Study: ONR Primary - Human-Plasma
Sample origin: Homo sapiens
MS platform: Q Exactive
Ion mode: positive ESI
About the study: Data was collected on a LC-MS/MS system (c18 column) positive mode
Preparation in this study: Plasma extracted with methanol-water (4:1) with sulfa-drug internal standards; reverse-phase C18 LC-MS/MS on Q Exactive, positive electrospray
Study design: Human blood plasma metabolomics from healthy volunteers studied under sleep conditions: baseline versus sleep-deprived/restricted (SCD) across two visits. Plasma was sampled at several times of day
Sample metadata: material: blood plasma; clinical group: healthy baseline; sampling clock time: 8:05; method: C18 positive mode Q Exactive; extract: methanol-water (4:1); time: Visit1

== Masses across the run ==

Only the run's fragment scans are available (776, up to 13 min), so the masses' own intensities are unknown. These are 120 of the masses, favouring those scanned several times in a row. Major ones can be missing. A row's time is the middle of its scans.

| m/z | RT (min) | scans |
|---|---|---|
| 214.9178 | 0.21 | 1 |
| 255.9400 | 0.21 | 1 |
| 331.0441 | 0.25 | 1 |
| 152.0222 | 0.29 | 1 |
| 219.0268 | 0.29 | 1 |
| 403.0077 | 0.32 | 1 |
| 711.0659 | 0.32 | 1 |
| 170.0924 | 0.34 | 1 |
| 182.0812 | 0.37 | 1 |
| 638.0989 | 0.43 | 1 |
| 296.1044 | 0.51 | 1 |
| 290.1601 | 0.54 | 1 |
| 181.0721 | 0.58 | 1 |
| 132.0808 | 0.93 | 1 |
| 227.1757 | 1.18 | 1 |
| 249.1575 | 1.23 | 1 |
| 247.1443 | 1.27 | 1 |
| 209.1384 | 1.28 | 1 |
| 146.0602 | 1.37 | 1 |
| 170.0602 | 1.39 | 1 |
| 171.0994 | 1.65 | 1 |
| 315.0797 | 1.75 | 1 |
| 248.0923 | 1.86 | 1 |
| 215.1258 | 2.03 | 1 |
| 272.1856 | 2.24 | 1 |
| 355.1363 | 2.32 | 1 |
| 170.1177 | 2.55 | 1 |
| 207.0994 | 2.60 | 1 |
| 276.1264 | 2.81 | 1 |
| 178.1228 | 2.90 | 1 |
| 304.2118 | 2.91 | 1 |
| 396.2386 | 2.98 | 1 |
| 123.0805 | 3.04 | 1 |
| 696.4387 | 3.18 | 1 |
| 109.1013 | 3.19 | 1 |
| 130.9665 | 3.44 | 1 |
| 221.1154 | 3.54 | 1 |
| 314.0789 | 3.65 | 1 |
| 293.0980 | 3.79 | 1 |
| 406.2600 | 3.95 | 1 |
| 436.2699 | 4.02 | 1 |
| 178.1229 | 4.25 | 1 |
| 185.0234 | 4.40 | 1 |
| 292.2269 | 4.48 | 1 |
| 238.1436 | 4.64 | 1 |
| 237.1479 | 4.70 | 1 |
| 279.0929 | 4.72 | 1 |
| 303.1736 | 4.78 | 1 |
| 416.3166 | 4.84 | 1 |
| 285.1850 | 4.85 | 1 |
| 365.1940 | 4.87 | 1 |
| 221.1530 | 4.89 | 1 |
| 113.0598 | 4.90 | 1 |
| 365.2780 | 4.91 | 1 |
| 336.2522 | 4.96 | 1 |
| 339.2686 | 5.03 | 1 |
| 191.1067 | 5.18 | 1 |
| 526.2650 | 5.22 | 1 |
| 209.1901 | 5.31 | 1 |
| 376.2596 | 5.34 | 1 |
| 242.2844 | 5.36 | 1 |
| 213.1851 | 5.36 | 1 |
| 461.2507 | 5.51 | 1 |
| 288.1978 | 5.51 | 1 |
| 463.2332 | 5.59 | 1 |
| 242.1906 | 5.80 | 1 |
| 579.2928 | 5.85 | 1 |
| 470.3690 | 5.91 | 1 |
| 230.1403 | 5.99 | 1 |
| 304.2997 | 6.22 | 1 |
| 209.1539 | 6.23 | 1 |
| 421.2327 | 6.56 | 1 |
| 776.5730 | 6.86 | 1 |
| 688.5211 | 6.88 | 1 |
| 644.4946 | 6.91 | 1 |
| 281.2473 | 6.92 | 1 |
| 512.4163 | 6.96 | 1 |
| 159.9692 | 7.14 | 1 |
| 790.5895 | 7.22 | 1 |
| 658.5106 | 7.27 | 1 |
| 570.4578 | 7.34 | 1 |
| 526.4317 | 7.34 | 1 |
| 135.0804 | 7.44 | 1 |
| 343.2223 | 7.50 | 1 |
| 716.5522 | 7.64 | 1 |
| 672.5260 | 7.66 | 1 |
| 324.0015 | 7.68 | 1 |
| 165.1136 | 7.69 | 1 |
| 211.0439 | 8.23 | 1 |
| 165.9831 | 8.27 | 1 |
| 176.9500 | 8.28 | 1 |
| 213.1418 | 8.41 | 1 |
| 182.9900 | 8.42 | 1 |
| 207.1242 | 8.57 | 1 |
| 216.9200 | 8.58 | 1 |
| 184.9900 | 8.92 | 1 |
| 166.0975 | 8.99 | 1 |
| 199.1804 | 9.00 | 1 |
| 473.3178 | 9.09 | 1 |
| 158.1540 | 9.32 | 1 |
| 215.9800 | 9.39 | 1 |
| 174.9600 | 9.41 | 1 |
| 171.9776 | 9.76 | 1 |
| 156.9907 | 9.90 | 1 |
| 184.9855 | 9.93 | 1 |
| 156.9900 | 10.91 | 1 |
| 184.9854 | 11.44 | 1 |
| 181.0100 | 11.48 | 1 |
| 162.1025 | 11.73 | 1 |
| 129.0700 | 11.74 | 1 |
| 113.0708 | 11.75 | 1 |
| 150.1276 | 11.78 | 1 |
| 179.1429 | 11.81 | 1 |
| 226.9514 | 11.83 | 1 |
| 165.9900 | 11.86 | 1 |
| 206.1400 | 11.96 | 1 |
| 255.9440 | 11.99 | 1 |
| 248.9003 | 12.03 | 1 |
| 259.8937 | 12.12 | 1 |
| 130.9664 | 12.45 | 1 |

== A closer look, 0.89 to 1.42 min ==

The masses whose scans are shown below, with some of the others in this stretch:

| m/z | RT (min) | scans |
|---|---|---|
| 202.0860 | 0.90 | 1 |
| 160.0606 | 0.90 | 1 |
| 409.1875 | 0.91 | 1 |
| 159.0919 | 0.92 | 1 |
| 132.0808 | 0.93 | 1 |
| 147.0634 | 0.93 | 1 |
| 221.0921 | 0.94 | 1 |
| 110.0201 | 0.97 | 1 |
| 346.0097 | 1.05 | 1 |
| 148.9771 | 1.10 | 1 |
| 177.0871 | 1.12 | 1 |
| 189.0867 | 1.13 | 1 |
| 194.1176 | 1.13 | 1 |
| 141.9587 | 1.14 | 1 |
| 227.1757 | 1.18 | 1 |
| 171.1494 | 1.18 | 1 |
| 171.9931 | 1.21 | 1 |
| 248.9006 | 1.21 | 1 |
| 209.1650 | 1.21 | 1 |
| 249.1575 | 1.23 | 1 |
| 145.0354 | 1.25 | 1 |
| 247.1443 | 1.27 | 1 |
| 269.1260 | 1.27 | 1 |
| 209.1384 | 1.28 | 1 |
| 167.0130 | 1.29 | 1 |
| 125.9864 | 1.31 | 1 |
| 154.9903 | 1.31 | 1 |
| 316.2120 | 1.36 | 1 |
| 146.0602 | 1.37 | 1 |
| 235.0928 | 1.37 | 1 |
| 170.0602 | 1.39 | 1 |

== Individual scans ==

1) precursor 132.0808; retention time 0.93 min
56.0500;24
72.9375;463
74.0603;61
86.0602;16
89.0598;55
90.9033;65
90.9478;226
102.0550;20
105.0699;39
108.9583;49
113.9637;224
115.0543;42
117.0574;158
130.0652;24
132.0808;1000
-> The ion is C9H10N+.

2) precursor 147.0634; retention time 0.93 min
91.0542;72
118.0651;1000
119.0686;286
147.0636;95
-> Unassigned.

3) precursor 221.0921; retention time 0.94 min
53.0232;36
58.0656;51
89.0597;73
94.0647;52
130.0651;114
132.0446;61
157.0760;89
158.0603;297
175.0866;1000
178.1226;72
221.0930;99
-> Neutral losses: CH2O2 to 175.0866. Tentatively Oxindolylalanine, NC(CC1C(=O)Nc2ccccc21)C(=O)O (C11H12N2O3, [M+H]+). Likely class: Indoles and derivatives.
Structure candidates for C11H12N2O3 [M+H]+, most likely first:
63% Oxindolylalanine, NC(CC1C(=O)Nc2ccccc21)C(=O)O
4% O=C(O)C1CC2c3ccccc3NOC2N1
4% 2-(3-amino-2-oxo-3,4-dihydro-1H-quinolin-4-yl)acetic acid, NC1C(=O)Nc2ccccc2C1CC(=O)O
3% O=C(O)C1CC2(O)c3ccccc3NC2N1
26% none of these

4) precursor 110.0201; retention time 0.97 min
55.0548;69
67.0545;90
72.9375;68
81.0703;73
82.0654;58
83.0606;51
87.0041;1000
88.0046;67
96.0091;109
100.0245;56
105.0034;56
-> Likely inorganic or metal-containing ion. This scan alone may not settle the call.

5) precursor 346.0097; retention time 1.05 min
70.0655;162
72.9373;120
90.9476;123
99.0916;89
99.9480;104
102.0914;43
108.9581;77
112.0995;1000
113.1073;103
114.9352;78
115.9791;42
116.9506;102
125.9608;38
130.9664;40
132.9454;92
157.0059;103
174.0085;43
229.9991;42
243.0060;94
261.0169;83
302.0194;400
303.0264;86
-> Probably not a sample metabolite as such: iron adduct ion, FeC10H14N2O8+.

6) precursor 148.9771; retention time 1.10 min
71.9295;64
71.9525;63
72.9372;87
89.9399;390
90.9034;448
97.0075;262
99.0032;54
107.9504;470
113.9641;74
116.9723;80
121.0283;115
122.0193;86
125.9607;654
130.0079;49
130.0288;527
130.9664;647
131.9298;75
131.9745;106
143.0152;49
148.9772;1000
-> Likely inorganic or metal-containing ion.

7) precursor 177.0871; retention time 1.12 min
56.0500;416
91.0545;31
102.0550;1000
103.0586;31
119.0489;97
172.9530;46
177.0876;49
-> Neutral losses: C2H5NO2 to 102.0550. [M+H]+ of C6H12N2O4, probably Ethylenediaminediacetic acid, O=C(O)CNCCNCC(=O)O. Likely class: Carboxylic acids and derivatives.
Structure candidates for C6H12N2O4 [M+H]+, most likely first:
71% Ethylenediaminediacetic acid, O=C(O)CNCCNCC(=O)O
11% 2-[2-aminoethyl(carboxymethyl)amino]acetic acid, NCCN(CC(=O)O)CC(=O)O
18% none of these

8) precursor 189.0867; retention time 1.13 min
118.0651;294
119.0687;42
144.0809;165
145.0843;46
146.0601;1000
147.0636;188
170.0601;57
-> Ion formula probably C7H13N2O4+. The call may need more than this one scan. Much of the strong signal is not assigned to this ion.

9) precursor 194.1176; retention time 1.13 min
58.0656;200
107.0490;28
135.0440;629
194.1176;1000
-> Neutral losses: C3H9N to 135.0440. Tentatively (4-carboxyphenyl)methyl-trimethylazanium, C[N+](C)(C)Cc1ccc(C(=O)O)cc1 or a related isomer (C11H16NO2, [M]+).
Structure candidates for C11H16NO2 [M]+, most likely first:
40% (4-carboxyphenyl)methyl-trimethylazanium, C[N+](C)(C)Cc1ccc(C(=O)O)cc1
6% (3-carboxyphenyl)methyl-trimethylazanium, C[N+](C)(C)Cc1cccc(C(=O)O)c1
54% none of these

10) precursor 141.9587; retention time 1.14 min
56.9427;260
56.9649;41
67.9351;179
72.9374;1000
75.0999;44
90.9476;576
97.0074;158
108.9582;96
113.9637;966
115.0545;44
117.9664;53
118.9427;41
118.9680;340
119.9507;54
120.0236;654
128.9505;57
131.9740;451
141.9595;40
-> Likely inorganic or metal-containing ion.

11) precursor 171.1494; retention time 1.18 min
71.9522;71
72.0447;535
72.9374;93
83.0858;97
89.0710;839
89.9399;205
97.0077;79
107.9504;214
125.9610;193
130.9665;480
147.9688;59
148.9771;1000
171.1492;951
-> Assigned ions: 89.0710 C3H9N2O+, 83.0858 C6H11+, 72.0447 C3H6NO+. Ion formula probably C9H19N2O+.

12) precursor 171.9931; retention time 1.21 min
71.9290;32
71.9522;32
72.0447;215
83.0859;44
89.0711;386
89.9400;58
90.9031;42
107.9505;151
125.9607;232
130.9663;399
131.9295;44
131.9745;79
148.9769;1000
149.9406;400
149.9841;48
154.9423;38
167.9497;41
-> Likely inorganic or metal-containing ion.

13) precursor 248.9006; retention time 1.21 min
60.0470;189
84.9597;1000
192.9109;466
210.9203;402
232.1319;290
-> Likely inorganic or metal-containing ion.

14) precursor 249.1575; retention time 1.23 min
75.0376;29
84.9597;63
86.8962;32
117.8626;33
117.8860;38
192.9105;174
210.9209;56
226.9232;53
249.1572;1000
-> The ion is C12H22N2NaO2+. Another ion of the same compound would help confirm this.

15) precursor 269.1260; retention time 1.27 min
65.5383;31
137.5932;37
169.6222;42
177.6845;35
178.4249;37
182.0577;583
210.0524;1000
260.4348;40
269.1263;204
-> Neutral losses: C3H9N to 210.0524. Assigned product ions: 210.0524 C11H9NNaO2+, 182.0577 C10H9NNaO+. [M+Na]+ of C14H18N2O2, probably Hypaphorine, C[N+](C)(C)C(Cc1c[nH]c2ccccc12)C(=O)O.
Structure candidates, most likely first:
81% Hypaphorine, C[N+](C)(C)C(Cc1c[nH]c2ccccc12)C(=O)O as [M+Na]+
7% 3-(1H-indol-3-yl)-2-(propylamino)propanoic acid, CCCNC(Cc1c[nH]c2ccccc12)C(=O)O as [M+Na]+
12% none of these

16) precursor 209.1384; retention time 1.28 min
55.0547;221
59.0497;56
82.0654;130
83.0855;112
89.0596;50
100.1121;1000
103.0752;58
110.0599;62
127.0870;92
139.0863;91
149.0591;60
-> The ion is C9H21O5+.

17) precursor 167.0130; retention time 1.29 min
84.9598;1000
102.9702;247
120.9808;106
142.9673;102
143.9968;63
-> Likely inorganic or metal-containing ion.

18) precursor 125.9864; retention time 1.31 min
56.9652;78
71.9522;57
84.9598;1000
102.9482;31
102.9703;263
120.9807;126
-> Probably not a sample metabolite as such: calcium adduct ion, CaC3H4NO2+.

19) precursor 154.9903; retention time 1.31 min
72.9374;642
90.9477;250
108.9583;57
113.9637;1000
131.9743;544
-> Likely inorganic or metal-containing ion.

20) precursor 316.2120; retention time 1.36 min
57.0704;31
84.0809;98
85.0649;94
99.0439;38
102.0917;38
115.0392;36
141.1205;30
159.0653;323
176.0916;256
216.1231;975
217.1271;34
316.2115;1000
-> Fragment formulas: 216.1231 C10H18NO4+, 176.0916 C7H14NO4+, 159.0653 C7H11O4+, 85.0649 C5H9O+, 84.0809 C5H10N+. Tentatively COC(=O)CCC(=O)OCCN1C(C)(C)CC(O)CC1(C)C (C16H29NO5, [M+H]+).
Structure candidates for C16H29NO5 [M+H]+, most likely first:
65% COC(=O)CCC(=O)OCCN1C(C)(C)CC(O)CC1(C)C
6% C=C(CC(=O)OC)OOCCN1C(C)(C)CC(O)CC1(C)C
3% COC(=O)CCC(=O)OCCN1C(C)(C)CCC(O)C1(C)C
26% none of these

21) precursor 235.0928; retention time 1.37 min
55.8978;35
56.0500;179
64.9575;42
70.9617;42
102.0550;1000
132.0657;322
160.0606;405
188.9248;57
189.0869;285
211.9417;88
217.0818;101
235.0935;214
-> Neutral losses: H2O to 217.0818, CH2O2 to 189.0869, C2H5NO2 to 160.0606. Fragments: 189.0869 C7H13N2O4+, 160.0606 C6H10NO4+, 132.0657 C5H10NO3+, 102.0550 C4H8NO2+. [M+H]+ of C8H14N2O6, probably Ethylenediaminetriacetic acid, O=C(O)CNCCN(CC(=O)O)CC(=O)O. Likely class: Carboxylic acids and derivatives.
Structure candidates for C8H14N2O6 [M+H]+, most likely first:
70% Ethylenediaminetriacetic acid, O=C(O)CNCCN(CC(=O)O)CC(=O)O
30% none of these

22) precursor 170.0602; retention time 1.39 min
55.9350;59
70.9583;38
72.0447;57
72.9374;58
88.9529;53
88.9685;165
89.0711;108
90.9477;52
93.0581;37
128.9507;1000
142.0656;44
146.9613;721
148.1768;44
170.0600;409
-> The ion is C11H8NO+. Much of the strong signal is not assigned to this ion.

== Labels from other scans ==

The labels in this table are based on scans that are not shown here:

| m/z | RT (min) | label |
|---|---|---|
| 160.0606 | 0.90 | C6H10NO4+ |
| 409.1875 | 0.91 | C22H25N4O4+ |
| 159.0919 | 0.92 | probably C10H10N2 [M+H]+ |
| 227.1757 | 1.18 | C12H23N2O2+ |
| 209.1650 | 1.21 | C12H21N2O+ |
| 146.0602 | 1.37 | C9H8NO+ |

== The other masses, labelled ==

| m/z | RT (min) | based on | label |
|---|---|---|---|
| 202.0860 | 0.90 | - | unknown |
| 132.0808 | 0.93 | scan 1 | probably C9H10N+ |
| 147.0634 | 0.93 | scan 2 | unknown |
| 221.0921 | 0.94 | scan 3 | tentatively Oxindolylalanine, C11H12N2O3 [M+H]+ |
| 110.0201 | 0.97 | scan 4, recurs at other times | probably an inorganic or metal-containing ion (perhaps background, or a peak's tail) |
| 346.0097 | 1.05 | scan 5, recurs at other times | probably an iron adduct ion (perhaps background, or a peak's tail) |
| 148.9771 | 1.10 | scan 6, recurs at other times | probably an inorganic or metal-containing ion (perhaps background, or a peak's tail) |
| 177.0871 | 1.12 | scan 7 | likely Ethylenediaminediacetic acid, C6H12N2O4 [M+H]+ |
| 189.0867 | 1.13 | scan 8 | tentatively C7H13N2O4+ (the spectrum may be mixed) |
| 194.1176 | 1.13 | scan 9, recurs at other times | tentatively (4-carboxyphenyl)methyl-trimethylazanium or an isomer, C11H16NO2 [M]+, usually a lab contaminant (perhaps background, or a peak's tail) |
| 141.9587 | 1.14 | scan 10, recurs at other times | probably an inorganic or metal-containing ion (perhaps background, or a peak's tail) |
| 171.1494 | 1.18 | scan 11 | tentatively C9H19N2O+ |
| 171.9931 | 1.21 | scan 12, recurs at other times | probably an inorganic or metal-containing ion (perhaps background, or a peak's tail) |
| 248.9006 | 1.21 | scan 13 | probably an inorganic or metal-containing ion |
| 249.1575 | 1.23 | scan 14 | probably C12H22N2NaO2+ |
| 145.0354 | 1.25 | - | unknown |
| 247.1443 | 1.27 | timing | probably [M+H]+ of the molecule that gives 269.1260 (likely Hypaphorine) |
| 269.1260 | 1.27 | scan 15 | likely Hypaphorine, C14H18N2O2 [M+Na]+ |
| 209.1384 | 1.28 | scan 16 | probably C9H21O5+ |
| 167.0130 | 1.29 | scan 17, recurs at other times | probably an inorganic or metal-containing ion (perhaps background, or a peak's tail) |
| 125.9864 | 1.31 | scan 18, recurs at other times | probably a calcium adduct ion (perhaps background, or a peak's tail) |
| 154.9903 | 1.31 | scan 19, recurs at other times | probably an inorganic or metal-containing ion (perhaps background, or a peak's tail) |
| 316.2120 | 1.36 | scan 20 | tentatively COC(=O)CCC(=O)OCCN1C(C)(C)CC(O)CC1(C)C, C16H29NO5 [M+H]+, usually a lab contaminant |
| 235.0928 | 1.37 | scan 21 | likely Ethylenediaminetriacetic acid, C8H14N2O6 [M+H]+ |
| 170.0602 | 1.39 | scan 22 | probably C11H8NO+ (the spectrum may be mixed) |

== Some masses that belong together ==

- At 1.27 min, 2 masses probably come from one molecule, likely Hypaphorine (C14H18N2O2): 269.1260 [M+Na]+ and 247.1443 [M+H]+.